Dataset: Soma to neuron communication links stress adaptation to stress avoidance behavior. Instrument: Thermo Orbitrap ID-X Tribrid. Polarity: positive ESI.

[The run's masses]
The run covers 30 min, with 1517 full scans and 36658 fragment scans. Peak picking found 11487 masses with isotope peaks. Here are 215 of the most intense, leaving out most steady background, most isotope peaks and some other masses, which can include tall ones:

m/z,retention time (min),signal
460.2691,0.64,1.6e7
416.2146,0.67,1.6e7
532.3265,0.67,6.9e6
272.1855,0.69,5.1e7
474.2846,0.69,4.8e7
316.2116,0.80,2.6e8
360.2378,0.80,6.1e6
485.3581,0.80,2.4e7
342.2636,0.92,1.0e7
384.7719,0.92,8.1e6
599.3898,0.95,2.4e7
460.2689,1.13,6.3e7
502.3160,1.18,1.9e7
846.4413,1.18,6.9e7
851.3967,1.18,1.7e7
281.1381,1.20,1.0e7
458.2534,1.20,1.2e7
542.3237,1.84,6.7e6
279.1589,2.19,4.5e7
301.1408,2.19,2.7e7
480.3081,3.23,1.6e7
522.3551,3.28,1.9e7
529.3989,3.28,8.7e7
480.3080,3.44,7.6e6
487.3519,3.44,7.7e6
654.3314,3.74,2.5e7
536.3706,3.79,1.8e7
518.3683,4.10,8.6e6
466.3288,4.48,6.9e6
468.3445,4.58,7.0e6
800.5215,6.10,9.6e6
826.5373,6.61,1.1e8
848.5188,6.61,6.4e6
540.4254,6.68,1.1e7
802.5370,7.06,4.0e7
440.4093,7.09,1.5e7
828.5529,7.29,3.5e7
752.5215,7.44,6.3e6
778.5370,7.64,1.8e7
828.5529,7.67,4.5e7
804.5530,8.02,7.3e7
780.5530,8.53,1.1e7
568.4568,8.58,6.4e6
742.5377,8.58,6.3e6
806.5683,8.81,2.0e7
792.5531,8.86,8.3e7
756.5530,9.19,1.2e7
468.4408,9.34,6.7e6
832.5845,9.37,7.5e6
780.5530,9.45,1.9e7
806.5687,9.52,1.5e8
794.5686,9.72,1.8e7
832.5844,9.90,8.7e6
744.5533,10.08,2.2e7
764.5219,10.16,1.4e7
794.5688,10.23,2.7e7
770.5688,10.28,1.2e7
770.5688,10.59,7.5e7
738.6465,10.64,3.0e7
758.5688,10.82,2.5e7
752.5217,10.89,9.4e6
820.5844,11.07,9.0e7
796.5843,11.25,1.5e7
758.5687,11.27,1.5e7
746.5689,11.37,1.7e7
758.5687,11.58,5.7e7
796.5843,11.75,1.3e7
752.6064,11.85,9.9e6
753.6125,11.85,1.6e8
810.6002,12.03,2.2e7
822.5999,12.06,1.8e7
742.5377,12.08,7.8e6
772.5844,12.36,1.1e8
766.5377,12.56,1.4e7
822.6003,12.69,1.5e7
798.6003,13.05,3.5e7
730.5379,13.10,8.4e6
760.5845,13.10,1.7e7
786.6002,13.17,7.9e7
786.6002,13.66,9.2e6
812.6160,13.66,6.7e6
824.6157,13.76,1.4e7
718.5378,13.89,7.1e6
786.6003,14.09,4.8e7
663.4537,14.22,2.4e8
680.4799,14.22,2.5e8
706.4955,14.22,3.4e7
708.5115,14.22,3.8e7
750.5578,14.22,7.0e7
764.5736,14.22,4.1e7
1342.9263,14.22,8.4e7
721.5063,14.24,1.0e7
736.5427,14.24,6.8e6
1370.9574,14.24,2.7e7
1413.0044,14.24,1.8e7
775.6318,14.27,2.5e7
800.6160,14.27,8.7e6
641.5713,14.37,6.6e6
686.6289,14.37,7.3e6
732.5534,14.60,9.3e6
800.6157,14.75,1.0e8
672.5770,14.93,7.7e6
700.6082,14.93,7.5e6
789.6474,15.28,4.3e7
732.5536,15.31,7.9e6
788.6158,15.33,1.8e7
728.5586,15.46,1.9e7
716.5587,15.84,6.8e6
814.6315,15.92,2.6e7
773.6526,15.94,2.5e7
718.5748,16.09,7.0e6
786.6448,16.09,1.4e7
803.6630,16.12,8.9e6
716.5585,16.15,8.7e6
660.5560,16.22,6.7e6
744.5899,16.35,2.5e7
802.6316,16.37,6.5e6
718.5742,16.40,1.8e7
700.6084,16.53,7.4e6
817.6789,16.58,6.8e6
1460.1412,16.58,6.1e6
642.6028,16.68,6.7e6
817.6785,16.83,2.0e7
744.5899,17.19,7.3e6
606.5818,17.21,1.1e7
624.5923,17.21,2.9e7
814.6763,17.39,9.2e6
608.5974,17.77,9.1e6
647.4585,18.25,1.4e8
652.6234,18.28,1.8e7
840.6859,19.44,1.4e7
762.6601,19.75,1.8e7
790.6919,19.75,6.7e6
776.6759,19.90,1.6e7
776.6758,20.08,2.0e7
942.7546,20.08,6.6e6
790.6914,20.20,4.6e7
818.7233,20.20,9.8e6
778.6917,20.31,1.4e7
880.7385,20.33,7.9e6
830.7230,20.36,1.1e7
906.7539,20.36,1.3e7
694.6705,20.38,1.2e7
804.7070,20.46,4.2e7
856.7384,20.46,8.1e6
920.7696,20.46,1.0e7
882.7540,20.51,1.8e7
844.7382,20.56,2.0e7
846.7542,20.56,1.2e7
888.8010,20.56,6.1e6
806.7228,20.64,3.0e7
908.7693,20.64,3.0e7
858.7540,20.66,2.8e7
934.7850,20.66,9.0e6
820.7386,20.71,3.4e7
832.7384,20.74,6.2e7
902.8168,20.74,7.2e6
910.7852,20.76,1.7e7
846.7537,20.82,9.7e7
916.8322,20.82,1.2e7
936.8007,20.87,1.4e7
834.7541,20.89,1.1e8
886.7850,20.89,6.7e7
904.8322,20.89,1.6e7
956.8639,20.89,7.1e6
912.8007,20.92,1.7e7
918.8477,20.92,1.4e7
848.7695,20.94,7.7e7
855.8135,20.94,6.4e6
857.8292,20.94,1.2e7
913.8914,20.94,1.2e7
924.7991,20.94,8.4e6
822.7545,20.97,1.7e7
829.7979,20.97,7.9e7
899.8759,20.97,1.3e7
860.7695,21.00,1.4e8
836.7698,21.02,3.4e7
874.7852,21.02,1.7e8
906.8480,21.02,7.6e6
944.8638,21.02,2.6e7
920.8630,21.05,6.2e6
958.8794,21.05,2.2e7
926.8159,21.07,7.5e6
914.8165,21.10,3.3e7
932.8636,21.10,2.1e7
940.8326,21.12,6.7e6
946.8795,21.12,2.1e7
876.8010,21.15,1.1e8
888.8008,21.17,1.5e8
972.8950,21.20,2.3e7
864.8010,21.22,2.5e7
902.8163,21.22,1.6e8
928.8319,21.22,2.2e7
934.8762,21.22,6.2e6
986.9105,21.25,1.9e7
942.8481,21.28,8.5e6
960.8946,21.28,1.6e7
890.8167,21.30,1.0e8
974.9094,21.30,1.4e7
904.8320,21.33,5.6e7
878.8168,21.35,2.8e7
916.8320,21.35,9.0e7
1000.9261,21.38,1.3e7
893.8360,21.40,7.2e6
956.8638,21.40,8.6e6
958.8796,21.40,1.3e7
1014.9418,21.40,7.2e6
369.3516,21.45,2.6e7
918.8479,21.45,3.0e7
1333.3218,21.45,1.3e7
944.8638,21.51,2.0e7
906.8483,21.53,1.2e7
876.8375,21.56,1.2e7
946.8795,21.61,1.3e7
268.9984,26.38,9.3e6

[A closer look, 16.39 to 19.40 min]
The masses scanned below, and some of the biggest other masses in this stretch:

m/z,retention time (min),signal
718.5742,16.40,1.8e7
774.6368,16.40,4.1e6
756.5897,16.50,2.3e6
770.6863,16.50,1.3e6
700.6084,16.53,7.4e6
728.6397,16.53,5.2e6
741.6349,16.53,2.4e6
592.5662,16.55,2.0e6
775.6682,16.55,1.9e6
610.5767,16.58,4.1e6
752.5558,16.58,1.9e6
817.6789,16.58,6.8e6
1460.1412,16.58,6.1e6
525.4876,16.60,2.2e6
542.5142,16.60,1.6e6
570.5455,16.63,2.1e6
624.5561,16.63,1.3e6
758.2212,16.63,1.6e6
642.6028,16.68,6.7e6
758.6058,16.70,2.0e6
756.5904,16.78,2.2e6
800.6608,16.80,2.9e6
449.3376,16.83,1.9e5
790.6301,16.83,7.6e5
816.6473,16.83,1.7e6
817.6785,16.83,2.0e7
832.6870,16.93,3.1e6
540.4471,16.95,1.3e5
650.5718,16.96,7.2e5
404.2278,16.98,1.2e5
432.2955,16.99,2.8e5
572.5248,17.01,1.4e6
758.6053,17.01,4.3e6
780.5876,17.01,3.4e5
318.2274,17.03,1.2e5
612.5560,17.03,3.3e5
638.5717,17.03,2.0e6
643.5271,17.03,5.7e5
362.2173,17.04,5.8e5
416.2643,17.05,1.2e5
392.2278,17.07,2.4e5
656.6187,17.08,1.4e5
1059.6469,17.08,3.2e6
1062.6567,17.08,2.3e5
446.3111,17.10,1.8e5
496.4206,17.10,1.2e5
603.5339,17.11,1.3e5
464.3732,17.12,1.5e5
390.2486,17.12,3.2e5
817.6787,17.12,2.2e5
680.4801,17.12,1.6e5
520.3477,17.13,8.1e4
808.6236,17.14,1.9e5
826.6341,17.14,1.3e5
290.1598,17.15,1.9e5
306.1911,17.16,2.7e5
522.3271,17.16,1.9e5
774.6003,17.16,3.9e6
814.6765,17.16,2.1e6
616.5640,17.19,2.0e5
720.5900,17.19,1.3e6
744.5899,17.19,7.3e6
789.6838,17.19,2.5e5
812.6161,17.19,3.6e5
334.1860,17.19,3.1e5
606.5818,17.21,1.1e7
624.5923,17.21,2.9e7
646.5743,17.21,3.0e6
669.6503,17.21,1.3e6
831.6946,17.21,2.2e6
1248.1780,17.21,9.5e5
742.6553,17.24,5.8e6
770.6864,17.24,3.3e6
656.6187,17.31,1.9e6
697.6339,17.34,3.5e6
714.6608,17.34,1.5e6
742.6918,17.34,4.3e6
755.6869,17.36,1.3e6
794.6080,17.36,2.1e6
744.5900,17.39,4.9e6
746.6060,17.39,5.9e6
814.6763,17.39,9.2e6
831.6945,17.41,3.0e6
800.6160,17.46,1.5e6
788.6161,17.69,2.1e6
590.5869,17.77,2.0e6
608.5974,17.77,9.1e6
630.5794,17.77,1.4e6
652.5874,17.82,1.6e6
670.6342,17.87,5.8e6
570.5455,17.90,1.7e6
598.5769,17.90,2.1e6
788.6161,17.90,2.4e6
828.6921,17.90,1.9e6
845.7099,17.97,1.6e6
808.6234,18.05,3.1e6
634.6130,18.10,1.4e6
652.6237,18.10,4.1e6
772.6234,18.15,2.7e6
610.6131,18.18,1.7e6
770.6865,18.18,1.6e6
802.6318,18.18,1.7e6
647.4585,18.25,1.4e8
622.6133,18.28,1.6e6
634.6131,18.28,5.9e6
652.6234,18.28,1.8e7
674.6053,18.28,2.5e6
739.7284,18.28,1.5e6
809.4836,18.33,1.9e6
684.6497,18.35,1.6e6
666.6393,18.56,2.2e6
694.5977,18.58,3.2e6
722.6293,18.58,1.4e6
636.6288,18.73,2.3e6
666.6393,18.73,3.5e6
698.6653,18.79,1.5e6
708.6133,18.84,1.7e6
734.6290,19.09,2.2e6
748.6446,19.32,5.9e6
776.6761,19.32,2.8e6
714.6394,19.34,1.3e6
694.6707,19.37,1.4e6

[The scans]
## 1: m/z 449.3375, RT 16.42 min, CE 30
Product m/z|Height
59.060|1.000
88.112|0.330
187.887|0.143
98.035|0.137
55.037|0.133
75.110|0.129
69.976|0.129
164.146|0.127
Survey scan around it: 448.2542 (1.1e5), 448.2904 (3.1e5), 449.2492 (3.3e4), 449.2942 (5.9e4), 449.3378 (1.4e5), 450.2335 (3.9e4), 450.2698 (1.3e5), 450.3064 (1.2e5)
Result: Candidate ion formulas, none certain: C26H45N2O4+, score 0.54. Top candidate: [M+H]+ of C26H44N2O4. Under C26H45N2O4+: fragment formulas: 88.112 C5H14N+, 59.060 C2H7N2+. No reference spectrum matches.

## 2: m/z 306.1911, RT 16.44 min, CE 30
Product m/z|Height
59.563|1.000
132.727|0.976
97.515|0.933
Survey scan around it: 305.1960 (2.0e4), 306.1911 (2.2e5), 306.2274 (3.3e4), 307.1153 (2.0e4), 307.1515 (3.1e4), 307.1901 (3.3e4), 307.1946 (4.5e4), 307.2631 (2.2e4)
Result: Ion formula probably C14H28NO6+. This scan alone may not settle the call. Much of the strong signal is not assigned to this ion.

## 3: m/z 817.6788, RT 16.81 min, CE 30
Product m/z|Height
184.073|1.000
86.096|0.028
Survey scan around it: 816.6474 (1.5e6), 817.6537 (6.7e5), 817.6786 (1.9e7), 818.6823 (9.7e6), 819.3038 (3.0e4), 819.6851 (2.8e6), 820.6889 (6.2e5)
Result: Ion formula probably C46H94N2O7P+. Confidence 0.70.
Assigned peaks:
184.073 = C5H15NO4P+

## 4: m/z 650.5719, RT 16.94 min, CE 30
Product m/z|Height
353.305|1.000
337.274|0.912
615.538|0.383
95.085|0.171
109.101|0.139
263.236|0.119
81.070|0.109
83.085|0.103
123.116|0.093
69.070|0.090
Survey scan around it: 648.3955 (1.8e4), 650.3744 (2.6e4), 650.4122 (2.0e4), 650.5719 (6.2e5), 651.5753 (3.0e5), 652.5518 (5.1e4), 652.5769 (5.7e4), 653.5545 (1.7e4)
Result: Ion C40H76NO5+, likely [M+NH4]+ of C40H72O5; structure open. Confidence 0.99.
Assigned peaks:
69.070 = C5H9+
81.070 = C6H9+
83.085 = C6H11+
95.085 = C7H11+
109.101 = C8H13+
123.116 = C9H15+
263.236 = C18H31O+
337.274 = C21H37O3+
353.305 = C22H41O3+

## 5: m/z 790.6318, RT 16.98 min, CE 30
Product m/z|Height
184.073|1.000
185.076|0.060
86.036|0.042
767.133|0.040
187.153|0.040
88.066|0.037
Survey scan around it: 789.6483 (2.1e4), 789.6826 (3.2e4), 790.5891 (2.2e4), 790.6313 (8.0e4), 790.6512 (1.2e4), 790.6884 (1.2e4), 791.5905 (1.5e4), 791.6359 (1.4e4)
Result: PC 36:0, C44H88NO8P, [M+H]+; phosphatidylcholine by its class-specific fragments.
Assigned peaks:
184.073 = C5H15NO4P+

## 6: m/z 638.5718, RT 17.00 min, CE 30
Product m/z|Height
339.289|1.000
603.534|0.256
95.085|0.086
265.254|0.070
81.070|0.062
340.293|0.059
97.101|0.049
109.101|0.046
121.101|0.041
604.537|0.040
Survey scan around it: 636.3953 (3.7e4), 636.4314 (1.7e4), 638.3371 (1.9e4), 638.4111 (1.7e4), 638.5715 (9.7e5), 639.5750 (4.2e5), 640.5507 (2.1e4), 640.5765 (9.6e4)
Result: DG 18:1_18:1, C39H72O5, [M+NH4]+; diacylglycerol by its class-specific fragments. Chain lengths come from the fragments; sn-positions and double-bond positions are open.
Assigned peaks:
81.070 = C6H9+
95.085 = C7H11+
97.101 = C7H13+
109.101 = C8H13+
121.101 = C9H13+
339.289 = C21H39O3+
603.534 = C39H71O4+ (H2O + NH3 lost)

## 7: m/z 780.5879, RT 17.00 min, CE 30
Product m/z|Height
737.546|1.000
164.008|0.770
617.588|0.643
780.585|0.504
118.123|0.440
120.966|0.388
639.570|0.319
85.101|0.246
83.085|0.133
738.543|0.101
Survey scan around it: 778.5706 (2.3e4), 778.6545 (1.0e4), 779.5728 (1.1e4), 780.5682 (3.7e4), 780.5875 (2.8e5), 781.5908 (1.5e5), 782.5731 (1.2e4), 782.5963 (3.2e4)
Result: Ion formula C43H84NNaO7P+; adduct and structure open. Another ion of the same compound would help confirm this. Confidence 0.95.
Assigned peaks:
83.085 = C6H11+
85.101 = C6H13+
118.123 = C6H16NO+
164.008 = C2H8NNaO4P+
737.546 = C41H79NaO7P+ (C2H5N lost)
780.585 = C43H84NNaO7P+ precursor

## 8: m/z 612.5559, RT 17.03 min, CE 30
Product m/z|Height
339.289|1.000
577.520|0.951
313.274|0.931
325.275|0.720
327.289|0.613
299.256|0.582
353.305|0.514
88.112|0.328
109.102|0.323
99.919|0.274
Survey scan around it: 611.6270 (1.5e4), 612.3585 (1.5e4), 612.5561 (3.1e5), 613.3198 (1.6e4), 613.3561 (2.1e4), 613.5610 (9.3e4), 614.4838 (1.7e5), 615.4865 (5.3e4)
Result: Ion formula C37H74NO5+; adduct and structure open. Confidence 1.00. Likely class: Glycerolipids.
Assigned peaks:
109.102 = C8H13+
313.274 = C19H37O3+
327.289 = C20H39O3+
339.289 = C21H39O3+
353.305 = C22H41O3+

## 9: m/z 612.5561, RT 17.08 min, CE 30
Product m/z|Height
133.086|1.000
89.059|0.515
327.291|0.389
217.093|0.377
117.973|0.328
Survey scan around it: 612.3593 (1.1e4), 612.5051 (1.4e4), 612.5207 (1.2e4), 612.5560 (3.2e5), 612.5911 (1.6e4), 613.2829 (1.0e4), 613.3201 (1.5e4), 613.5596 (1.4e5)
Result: Ion formula C37H74NO5+; adduct and structure open. This scan alone may not settle the call. Confidence 0.98.
Assigned peaks:
327.291 = C23H37N+•

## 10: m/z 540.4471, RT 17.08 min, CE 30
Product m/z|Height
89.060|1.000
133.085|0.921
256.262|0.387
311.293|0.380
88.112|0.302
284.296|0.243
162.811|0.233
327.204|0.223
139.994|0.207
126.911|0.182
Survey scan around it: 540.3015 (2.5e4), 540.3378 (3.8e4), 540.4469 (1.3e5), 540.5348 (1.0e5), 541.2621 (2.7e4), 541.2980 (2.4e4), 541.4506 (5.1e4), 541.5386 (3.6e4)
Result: Ion formula probably C28H62NO8+. Confidence 0.69. Likely class: Organooxygen compounds. The spectrum may be mixed.
Assigned peaks:
256.262 = C16H34NO+

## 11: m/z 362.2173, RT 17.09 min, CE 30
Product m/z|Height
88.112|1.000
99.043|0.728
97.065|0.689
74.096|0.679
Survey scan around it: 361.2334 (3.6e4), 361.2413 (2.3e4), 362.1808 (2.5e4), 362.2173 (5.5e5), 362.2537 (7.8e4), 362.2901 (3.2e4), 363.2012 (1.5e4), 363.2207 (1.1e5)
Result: Ion formula probably C17H32NO7+. This scan alone may not settle the call. Confidence 0.83.
Assigned peaks:
74.096 = C4H12N+
88.112 = C5H14N+
97.065 = C6H9O+
99.043 = C5H7O2+
Possible structures for C17H28O7 [M+NH4]+ (probability):
[6-oxo-6-(2-prop-2-enoyloxyethoxy)hexyl] 6-hydroxyhexanoate, C=CC(=O)OCCOC(=O)CCCCCOC(=O)CCCCCO, p=19%
other, p=81%

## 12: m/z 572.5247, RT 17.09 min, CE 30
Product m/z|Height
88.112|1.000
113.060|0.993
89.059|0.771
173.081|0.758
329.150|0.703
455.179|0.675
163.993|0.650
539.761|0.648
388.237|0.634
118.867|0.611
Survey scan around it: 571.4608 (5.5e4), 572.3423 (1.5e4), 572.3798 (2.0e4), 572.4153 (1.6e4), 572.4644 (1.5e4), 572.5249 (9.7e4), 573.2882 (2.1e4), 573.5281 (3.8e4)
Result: Ion formula probably C34H70NO5+. Much of the strong signal is not assigned to this ion. The spectrum may be mixed.

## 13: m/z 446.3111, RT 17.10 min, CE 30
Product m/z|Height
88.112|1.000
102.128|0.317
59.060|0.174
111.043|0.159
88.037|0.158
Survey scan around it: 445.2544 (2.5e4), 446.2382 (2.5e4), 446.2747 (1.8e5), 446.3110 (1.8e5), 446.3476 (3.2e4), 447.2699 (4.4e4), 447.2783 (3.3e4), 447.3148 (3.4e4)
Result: Fragments with one fitting formula: 102.128 C6H16N+, 88.112 C5H14N+, 59.060 C2H7N2+. No confident formula. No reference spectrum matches. The spectrum may be mixed.

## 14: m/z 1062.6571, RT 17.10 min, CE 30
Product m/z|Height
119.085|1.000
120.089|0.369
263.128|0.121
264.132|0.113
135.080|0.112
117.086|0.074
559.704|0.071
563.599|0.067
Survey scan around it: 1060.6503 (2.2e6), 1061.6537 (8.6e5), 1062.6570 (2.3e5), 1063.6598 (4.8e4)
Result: Fragments with one fitting formula: 135.080 C9H11O+, 119.085 C9H11+. No confident formula. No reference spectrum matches.

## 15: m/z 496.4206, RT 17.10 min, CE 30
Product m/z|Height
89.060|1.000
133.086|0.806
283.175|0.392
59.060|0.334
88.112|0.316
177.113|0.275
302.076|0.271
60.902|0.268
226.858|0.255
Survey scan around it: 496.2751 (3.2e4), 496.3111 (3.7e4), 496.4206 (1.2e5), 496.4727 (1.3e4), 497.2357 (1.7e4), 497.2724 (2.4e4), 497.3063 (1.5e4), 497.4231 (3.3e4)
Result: Ion formula probably C26H58NO7+. Confidence 0.68. The spectrum may be mixed.
Assigned peaks:
283.175 = C12H27O7+

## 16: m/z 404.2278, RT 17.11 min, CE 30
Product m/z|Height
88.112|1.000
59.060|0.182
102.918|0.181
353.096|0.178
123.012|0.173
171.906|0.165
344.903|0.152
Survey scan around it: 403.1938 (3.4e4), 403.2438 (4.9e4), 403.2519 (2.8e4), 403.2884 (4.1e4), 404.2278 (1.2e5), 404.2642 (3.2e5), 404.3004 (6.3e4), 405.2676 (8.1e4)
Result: Fragments with one fitting formula: 88.112 C5H14N+, 59.060 C2H7N2+. No confident formula. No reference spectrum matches. The spectrum may be mixed.

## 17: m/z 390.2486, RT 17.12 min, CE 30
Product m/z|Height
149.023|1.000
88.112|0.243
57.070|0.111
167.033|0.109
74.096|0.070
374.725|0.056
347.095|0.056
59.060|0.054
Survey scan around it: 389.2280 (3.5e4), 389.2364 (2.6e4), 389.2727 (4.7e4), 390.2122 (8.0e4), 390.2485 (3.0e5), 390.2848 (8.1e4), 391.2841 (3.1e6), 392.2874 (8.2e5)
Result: Fragments with one fitting formula: 88.112 C5H14N+, 74.096 C4H12N+, 59.060 C2H7N2+, 57.070 C4H9+. No confident formula. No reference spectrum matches.

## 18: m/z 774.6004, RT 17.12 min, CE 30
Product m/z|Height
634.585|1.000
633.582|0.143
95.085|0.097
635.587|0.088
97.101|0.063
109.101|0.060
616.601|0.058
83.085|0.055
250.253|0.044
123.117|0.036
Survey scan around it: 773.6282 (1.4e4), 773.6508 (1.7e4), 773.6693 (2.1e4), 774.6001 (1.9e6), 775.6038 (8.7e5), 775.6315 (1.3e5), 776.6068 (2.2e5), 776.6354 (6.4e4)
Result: Ion formula C43H85NO8P+; adduct and structure open.

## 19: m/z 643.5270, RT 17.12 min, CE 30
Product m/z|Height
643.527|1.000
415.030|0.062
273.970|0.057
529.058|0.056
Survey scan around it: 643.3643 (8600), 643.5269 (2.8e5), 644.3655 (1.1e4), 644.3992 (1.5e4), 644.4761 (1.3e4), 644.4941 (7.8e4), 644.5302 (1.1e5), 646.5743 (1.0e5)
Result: Appears at about the same time as scan 6, and together they fit one molecule, C39H72O5, as [M+NH4]+ there and [M+Na]+ here. That would make the ion C39H72NaO5+.

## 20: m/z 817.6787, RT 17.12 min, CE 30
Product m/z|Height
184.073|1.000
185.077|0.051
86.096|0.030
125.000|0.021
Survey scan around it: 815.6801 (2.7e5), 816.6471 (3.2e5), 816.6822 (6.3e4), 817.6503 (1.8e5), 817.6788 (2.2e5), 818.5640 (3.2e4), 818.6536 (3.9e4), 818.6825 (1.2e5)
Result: Ion formula probably C46H94N2O7P+. Confidence 0.70.
Assigned peaks:
184.073 = C5H15NO4P+

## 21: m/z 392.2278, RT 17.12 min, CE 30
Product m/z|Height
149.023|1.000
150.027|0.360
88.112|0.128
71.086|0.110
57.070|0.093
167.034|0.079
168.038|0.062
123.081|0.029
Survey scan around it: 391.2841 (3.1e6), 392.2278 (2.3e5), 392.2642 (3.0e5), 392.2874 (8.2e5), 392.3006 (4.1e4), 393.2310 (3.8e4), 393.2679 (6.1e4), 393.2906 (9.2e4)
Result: Ion formula probably C18H34NO8+. Another ion of the same compound would help confirm this. Confidence 0.72. The spectrum may be mixed.
Assigned peaks:
57.070 = C4H9+
71.086 = C5H11+
88.112 = C5H14N+
149.023 = C8H5O3+
167.034 = C8H7O4+

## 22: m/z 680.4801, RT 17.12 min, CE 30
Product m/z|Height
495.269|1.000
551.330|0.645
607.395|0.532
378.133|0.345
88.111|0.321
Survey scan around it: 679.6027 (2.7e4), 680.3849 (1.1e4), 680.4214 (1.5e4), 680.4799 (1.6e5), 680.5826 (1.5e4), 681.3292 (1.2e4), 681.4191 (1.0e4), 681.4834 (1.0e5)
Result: Ion formula probably C42H67NO4P+.

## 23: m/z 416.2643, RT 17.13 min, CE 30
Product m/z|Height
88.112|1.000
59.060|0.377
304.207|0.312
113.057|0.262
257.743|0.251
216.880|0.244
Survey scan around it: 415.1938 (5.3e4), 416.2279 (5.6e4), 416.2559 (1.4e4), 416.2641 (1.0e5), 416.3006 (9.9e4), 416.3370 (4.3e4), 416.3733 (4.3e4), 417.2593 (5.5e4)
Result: Fragments with one fitting formula: 88.112 C5H14N+, 59.060 C2H7N2+. No confident formula. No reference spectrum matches. The spectrum may be mixed.

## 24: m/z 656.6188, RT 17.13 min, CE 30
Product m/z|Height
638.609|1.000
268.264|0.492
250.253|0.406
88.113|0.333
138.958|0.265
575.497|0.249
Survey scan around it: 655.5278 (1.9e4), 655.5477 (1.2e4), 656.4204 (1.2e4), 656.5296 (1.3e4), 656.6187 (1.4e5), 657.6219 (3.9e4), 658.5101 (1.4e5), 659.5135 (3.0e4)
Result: Ion formula C40H82NO5+; adduct and structure open.

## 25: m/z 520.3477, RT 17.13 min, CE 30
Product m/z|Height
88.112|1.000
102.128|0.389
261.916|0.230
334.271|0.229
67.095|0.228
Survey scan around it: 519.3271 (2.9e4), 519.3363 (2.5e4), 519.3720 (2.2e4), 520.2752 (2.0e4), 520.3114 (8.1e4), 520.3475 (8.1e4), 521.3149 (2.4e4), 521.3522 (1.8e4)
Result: Candidate ion formulas, none certain: C26H50NO9+, score 0.61. Under C26H50NO9+: fragments: 102.128 C6H16N+, 88.112 C5H14N+. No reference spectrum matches. The spectrum may be mixed.

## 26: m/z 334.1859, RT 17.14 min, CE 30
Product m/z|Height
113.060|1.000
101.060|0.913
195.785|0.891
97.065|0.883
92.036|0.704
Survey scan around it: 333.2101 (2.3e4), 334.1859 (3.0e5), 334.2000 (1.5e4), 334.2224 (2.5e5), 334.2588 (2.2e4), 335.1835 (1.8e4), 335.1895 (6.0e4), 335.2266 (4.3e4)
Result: Ion formula probably C15H28NO7+. This scan alone may not settle the call. Confidence 0.83. The spectrum may be mixed.
Assigned peaks:
97.065 = C6H9O+
101.060 = C5H9O2+
113.060 = C6H9O2+

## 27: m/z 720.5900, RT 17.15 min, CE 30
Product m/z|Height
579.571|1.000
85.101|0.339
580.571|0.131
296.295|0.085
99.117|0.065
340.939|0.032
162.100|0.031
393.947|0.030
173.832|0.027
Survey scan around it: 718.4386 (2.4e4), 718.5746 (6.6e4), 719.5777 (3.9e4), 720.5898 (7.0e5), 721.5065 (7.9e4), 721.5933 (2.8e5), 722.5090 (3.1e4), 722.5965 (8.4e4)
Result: Ion formula C40H83NO7P+; adduct and structure open. Confidence 0.98. Likely class: Glycerophospholipids.
Assigned peaks:
85.101 = C6H13+
99.117 = C7H15+
296.295 = C19H38NO+
579.571 = C38H75O3+

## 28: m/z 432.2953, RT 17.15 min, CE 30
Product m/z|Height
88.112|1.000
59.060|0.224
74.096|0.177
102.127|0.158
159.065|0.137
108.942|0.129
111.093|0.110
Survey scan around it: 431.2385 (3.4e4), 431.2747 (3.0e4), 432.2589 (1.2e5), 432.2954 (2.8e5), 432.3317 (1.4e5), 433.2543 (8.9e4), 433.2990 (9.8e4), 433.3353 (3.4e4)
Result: Ion formula probably C22H42NO7+. Confidence 0.72. The spectrum may be mixed.
Assigned peaks:
74.096 = C4H12N+
88.112 = C5H14N+
102.127 = C6H16N+
159.065 = C7H11O4+
Possible structures for C22H38O7 [M+NH4]+ (probability):
Ascorbyl palmitate, CCCCCCCCCCCCCCCC(=O)OCC(O)C1OC(=O)C(O)=C1O, p=14%
other, p=86%

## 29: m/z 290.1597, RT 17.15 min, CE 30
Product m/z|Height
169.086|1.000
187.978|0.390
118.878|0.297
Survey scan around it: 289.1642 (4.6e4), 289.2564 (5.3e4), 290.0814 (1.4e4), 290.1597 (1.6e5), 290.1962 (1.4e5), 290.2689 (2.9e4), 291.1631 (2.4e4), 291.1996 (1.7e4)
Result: Ion formula probably C13H24NO6+. Confidence 0.62. The spectrum may be mixed.
Assigned peaks:
169.086 = C9H13O3+

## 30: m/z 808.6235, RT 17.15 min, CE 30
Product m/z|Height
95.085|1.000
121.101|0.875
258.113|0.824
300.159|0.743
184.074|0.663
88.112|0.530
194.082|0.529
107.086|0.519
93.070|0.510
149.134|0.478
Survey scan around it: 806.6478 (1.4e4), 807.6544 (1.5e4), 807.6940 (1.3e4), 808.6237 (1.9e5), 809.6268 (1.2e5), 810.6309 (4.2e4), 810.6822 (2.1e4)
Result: Formula only (level 4): ion C47H87NO7P+; adduct uncertain.
Assigned peaks:
88.112 = C5H14N+
93.070 = C7H9+
95.085 = C7H11+
107.086 = C8H11+
121.101 = C9H13+
184.074 = C5H15NO4P+
300.159 = C18H22NO3+

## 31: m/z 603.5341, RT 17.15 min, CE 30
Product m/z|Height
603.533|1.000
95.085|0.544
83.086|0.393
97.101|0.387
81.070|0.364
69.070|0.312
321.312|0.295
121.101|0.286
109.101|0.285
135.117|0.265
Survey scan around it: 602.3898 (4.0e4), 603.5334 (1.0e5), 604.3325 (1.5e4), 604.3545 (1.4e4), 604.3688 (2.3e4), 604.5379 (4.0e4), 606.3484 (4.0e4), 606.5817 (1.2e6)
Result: Ion formula C39H71O4+; adduct and structure open. Confidence 1.00. Likely class: Glycerolipids.
Assigned peaks:
69.070 = C5H9+
81.070 = C6H9+
83.086 = C6H11+
95.085 = C7H11+
97.101 = C7H13+
109.101 = C8H13+
121.101 = C9H13+
135.117 = C10H15+
603.533 = C39H71O4+ precursor

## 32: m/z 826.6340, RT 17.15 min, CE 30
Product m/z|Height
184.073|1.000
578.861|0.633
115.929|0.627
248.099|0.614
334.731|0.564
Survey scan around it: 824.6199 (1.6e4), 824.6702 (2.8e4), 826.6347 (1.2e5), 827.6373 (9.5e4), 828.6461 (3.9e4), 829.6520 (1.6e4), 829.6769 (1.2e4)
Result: The ion is best explained as C47H89NO8P+.
Assigned peaks:
184.073 = C5H15NO4P+

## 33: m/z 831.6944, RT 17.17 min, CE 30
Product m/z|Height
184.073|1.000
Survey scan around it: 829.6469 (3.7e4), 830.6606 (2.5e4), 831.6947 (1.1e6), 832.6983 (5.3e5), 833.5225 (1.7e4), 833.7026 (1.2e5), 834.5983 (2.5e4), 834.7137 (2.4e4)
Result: Ion C47H96N2O7P+, likely [M+H]+ of C47H95N2O7P; structure open. Confidence 0.83.
Assigned peaks:
184.073 = C5H15NO4P+

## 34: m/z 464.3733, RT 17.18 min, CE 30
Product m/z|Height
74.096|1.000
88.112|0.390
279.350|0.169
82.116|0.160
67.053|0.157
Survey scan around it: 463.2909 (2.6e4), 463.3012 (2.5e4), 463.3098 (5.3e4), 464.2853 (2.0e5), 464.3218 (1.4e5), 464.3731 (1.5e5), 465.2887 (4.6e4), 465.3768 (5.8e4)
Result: Ion formula probably C28H50NO4+. Confidence 0.85. The spectrum may be mixed.
Assigned peaks:
67.053 = C5H7+
74.096 = C4H12N+
88.112 = C5H14N+

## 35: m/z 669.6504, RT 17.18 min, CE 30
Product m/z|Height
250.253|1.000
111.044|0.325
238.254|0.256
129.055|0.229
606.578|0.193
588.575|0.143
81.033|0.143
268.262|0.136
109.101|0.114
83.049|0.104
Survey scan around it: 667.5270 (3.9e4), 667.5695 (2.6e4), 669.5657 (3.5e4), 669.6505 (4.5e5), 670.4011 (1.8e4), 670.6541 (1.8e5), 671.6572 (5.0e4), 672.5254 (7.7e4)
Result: Probably Cer 41:1;O3, C41H81NO4, as [M+NH4]+. Confidence 0.71.
Assigned peaks:
81.033 = C5H5O+
83.049 = C5H7O+
109.101 = C8H13+
111.044 = C6H7O2+
129.055 = C6H9O3+
250.253 = C17H32N+

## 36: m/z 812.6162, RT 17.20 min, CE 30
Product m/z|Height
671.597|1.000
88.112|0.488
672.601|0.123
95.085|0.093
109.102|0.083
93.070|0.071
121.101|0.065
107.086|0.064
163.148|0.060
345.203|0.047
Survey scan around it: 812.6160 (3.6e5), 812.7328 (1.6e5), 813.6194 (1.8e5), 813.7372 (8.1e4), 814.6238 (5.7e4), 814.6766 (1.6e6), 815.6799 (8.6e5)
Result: PE 41:3, C46H86NO8P, [M+H]+; phosphatidylethanolamine by its class-specific fragments.
Assigned peaks:
88.112 = C5H14N+
93.070 = C7H9+
95.085 = C7H11+
107.086 = C8H11+
109.102 = C8H13+
121.101 = C9H13+
163.148 = C12H19+
345.203 = C14H34O7P+
671.597 = C44H79O4+

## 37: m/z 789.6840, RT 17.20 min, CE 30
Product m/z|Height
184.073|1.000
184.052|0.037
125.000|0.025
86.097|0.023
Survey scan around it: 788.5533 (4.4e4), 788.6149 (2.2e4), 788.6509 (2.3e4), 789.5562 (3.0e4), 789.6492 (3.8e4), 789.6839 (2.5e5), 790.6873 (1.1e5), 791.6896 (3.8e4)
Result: Fragments are those of a sphingomyelin. Mass fits SM 40:0;O2, C45H93N2O6P, as [M+H]+.
Assigned peaks:
184.073 = C5H15NO4P+

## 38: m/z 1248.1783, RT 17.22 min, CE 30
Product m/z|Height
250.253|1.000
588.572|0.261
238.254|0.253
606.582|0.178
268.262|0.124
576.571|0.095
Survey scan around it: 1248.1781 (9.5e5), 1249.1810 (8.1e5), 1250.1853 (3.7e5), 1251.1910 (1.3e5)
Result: Ion formula C78H155N2O8+; adduct and structure open. Confidence 0.96.
Assigned peaks:
250.253 = C17H32N+

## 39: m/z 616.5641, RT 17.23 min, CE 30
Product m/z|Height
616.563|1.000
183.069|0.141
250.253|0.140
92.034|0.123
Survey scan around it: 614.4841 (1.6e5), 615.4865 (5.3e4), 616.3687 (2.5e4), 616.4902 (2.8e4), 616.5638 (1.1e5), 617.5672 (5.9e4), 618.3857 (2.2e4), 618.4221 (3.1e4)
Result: Ion formula probably C38H75NNaO3+. Another ion of the same compound would help confirm this. Confidence 0.75.
Assigned peaks:
92.034 = C2H6NO3+
250.253 = C17H32N+
616.563 = C38H75NNaO3+ precursor

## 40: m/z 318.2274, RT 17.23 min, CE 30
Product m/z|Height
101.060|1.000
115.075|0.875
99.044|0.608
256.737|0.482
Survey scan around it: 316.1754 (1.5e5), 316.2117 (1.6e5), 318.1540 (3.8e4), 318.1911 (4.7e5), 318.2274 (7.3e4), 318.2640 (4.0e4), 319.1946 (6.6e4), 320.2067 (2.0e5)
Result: Ion formula C16H32NO5+; adduct and structure open. Confidence 0.93.
Assigned peaks:
99.044 = C5H7O2+
101.060 = C5H9O2+
115.075 = C6H11O2+

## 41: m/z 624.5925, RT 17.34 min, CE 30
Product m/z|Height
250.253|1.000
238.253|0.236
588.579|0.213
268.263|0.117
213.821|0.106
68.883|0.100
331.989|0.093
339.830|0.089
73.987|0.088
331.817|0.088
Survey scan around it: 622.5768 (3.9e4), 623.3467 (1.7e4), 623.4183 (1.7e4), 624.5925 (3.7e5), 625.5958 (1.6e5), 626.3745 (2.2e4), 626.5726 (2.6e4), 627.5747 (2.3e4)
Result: Ion C39H78NO4+, likely [M+H]+ of C39H77NO4; structure open. Confidence 0.96.
Assigned peaks:
73.987 = CNO3+
238.253 = C16H32N+
250.253 = C17H32N+
268.263 = C17H34NO+

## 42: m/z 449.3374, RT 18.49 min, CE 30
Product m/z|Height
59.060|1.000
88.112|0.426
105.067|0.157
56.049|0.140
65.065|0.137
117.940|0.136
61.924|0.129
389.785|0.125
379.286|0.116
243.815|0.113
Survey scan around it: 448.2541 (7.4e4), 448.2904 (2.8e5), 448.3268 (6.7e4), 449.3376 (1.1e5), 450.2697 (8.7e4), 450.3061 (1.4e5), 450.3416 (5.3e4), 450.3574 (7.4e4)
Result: Fragments with one fitting formula: 88.112 C5H14N+, 59.060 C2H7N2+. Candidate ion formulas, none certain: C26H45N2O4+, score 0.40. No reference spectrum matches. The spectrum may be mixed.

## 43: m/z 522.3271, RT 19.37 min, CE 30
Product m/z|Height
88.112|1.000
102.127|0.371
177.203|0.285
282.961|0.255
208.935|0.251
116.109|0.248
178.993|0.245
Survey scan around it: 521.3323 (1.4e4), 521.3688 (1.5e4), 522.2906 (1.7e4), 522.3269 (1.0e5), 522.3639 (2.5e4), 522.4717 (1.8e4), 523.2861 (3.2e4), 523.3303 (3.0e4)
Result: Fragments with one fitting formula: 102.127 C6H16N+, 88.112 C5H14N+. No confident formula. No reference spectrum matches.

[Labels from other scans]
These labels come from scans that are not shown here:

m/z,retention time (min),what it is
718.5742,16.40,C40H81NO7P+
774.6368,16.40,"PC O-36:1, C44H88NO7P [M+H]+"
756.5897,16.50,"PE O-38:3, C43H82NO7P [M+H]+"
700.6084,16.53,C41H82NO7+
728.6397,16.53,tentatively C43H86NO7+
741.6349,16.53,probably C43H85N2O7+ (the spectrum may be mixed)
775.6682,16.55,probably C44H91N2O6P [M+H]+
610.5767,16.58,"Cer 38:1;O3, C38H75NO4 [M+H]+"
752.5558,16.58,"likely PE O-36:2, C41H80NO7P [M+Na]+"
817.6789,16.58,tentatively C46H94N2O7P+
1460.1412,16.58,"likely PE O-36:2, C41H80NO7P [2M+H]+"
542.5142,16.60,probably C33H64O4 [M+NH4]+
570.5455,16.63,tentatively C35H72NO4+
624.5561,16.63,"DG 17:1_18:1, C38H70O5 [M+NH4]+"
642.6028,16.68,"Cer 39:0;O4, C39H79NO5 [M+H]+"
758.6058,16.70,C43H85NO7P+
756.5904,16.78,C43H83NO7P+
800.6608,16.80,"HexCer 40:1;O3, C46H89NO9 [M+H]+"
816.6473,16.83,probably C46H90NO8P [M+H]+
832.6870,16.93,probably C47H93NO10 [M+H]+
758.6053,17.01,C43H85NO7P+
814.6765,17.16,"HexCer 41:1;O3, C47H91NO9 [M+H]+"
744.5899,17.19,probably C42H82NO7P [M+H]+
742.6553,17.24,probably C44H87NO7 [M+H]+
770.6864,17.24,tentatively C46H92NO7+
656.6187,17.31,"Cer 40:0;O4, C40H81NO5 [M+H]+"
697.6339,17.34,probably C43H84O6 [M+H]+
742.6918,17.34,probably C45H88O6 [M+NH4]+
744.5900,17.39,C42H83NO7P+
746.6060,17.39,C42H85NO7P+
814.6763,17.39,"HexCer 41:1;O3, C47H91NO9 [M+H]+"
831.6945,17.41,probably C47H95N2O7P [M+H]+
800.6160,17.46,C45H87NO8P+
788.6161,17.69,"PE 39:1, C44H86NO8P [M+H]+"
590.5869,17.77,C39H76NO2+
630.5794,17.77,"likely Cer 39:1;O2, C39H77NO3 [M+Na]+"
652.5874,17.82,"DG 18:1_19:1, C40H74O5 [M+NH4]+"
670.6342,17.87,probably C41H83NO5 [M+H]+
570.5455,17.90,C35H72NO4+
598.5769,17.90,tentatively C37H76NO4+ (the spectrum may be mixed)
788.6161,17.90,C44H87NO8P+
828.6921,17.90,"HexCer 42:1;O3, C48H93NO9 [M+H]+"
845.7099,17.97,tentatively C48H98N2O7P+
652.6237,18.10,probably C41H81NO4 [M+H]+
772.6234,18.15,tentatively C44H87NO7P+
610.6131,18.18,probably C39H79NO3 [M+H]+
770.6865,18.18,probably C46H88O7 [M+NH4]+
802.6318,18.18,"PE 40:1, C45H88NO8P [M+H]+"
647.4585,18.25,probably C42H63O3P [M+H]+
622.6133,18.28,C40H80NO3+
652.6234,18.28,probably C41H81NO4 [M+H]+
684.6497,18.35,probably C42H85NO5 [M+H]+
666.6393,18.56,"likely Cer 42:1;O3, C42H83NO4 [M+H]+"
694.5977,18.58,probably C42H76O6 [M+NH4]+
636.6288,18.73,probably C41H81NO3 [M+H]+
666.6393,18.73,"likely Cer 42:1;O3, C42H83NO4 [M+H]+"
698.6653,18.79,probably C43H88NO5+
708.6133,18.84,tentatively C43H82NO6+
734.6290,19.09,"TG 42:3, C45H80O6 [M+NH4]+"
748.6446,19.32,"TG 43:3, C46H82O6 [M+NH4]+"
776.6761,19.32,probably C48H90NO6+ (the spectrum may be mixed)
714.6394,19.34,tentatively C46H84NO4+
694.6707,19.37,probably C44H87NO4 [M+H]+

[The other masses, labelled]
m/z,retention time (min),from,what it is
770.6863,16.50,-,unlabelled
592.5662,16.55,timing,probably [M+H-H2O]+ of the molecule that gives 610.5767 (Cer 38:1;O3)
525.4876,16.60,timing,probably [M+H]+ of the molecule that gives 542.5142 (C33H64O4)
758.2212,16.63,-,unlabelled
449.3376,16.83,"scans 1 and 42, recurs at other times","unlabelled (perhaps background, or a peak's tail)"
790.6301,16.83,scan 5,"PC 36:0, C44H88NO8P [M+H]+"
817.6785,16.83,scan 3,tentatively C46H94N2O7P+
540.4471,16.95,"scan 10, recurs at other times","tentatively C28H62NO8+ (the spectrum may be mixed) (perhaps background, or a peak's tail)"
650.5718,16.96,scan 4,probably C40H72O5 [M+NH4]+
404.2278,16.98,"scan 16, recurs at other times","unlabelled (perhaps background, or a peak's tail)"
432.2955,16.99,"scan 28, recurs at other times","tentatively C22H42NO7+ (the spectrum may be mixed) (perhaps background, or a peak's tail)"
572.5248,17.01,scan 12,tentatively C34H70NO5+ (the spectrum may be mixed)
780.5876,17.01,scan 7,probably C43H84NNaO7P+
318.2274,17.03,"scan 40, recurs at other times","C16H32NO5+ (perhaps background, or a peak's tail)"
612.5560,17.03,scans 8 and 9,C37H74NO5+
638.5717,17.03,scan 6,"DG 18:1_18:1, C39H72O5 [M+NH4]+"
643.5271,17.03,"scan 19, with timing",probably [M+Na]+ of the molecule that gives 638.5717 (DG 18:1_18:1)
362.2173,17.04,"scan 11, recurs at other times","tentatively C17H32NO7+ (perhaps background, or a peak's tail)"
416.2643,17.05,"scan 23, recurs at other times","unlabelled (perhaps background, or a peak's tail)"
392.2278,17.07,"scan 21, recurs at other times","tentatively C18H34NO8+ (the spectrum may be mixed) (perhaps background, or a peak's tail)"
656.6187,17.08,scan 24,probably C40H82NO5+
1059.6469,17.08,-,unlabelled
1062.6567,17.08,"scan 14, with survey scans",probably an isotope peak of 1059.6469
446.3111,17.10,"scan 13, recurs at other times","unlabelled (perhaps background, or a peak's tail)"
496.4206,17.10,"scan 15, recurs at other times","tentatively C26H58NO7+ (the spectrum may be mixed) (perhaps background, or a peak's tail)"
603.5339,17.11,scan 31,C39H71O4+
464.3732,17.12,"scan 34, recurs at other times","tentatively C28H50NO4+ (the spectrum may be mixed) (perhaps background, or a peak's tail)"
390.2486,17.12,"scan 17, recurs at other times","unlabelled (perhaps background, or a peak's tail)"
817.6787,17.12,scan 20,tentatively C46H94N2O7P+
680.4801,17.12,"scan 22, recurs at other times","tentatively C42H67NO4P+ (perhaps background, or a peak's tail)"
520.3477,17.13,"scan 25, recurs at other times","unlabelled (perhaps background, or a peak's tail)"
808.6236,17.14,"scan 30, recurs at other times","C47H87NO7P+ (perhaps background, or a peak's tail)"
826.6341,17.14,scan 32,C47H89NO8P+
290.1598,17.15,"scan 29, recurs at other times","tentatively C13H24NO6+ (the spectrum may be mixed) (perhaps background, or a peak's tail)"
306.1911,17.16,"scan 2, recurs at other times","tentatively C14H28NO6+ (the spectrum may be mixed) (perhaps background, or a peak's tail)"
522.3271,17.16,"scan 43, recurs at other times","unlabelled (perhaps background, or a peak's tail)"
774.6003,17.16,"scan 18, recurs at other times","probably C43H85NO8P+ (perhaps background, or a peak's tail)"
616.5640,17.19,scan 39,tentatively C38H75NNaO3+
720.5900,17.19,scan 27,C40H83NO7P+
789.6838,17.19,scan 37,"SM 40:0;O2, C45H93N2O6P [M+H]+"
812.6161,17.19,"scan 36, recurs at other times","PE 41:3, C46H86NO8P [M+H]+ (perhaps background, or a peak's tail)"
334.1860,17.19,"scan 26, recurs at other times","tentatively C15H28NO7+ (the spectrum may be mixed) (perhaps background, or a peak's tail)"
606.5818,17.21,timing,probably [M+H-H2O]+ of the molecule that gives 624.5923 (C39H77NO4)
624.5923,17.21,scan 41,probably C39H77NO4 [M+H]+
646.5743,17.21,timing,probably [M+Na]+ of the molecule that gives 624.5923 (C39H77NO4)
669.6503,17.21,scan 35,"likely Cer 41:1;O3, C41H81NO4 [M+NH4]+"
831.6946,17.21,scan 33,probably C47H95N2O7P [M+H]+
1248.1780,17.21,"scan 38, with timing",probably [2M+H]+ of the molecule that gives 624.5923 (C39H77NO4)
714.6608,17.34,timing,probably [M+NH4]+ of the molecule that gives 697.6339 (C43H84O6)
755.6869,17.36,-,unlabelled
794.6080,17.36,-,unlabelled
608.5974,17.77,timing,probably [M+H]+ of the molecule that gives 630.5794 (likely Cer 39:1;O2)
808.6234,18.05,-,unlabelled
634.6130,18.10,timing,probably [M+H-H2O]+ of the molecule that gives 652.6237 (C41H81NO4)
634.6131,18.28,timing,probably [M+H-H2O]+ of the molecule that gives 652.6234 (C41H81NO4)
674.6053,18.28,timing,probably [M+Na]+ of the molecule that gives 652.6234 (C41H81NO4)
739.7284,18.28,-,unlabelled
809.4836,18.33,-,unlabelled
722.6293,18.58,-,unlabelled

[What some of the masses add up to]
- At 16.58 min, 2 masses probably come from one molecule, Cer 38:1;O3 (C38H75NO4): 610.5767 [M+H]+ and 592.5662 [M+H-H2O]+.
- At 16.60 min, 2 masses probably come from one molecule, C33H64O4: 542.5142 [M+NH4]+ and 525.4876 [M+H]+.
- At 17.03 min, 2 masses probably come from one molecule, DG 18:1_18:1 (C39H72O5): 638.5717 [M+NH4]+ and 643.5271 [M+Na]+.
- At 17.21 min, 4 masses probably come from one molecule, C39H77NO4: 624.5923 [M+H]+, 646.5743 [M+Na]+, 606.5818 [M+H-H2O]+ and 1248.1780 [2M+H]+.
- At 17.34 min, 2 masses probably come from one molecule, C43H84O6: 697.6339 [M+H]+ and 714.6608 [M+NH4]+.
- At 17.77 min, 2 masses probably come from one molecule, likely Cer 39:1;O2 (C39H77NO3): 630.5794 [M+Na]+ and 608.5974 [M+H]+.
- At 18.10 min, 2 masses probably come from one molecule, C41H81NO4: 652.6237 [M+H]+ and 634.6130 [M+H-H2O]+.
- At 18.28 min, 3 masses probably come from one molecule, C41H81NO4: 652.6234 [M+H]+, 674.6053 [M+Na]+ and 634.6131 [M+H-H2O]+.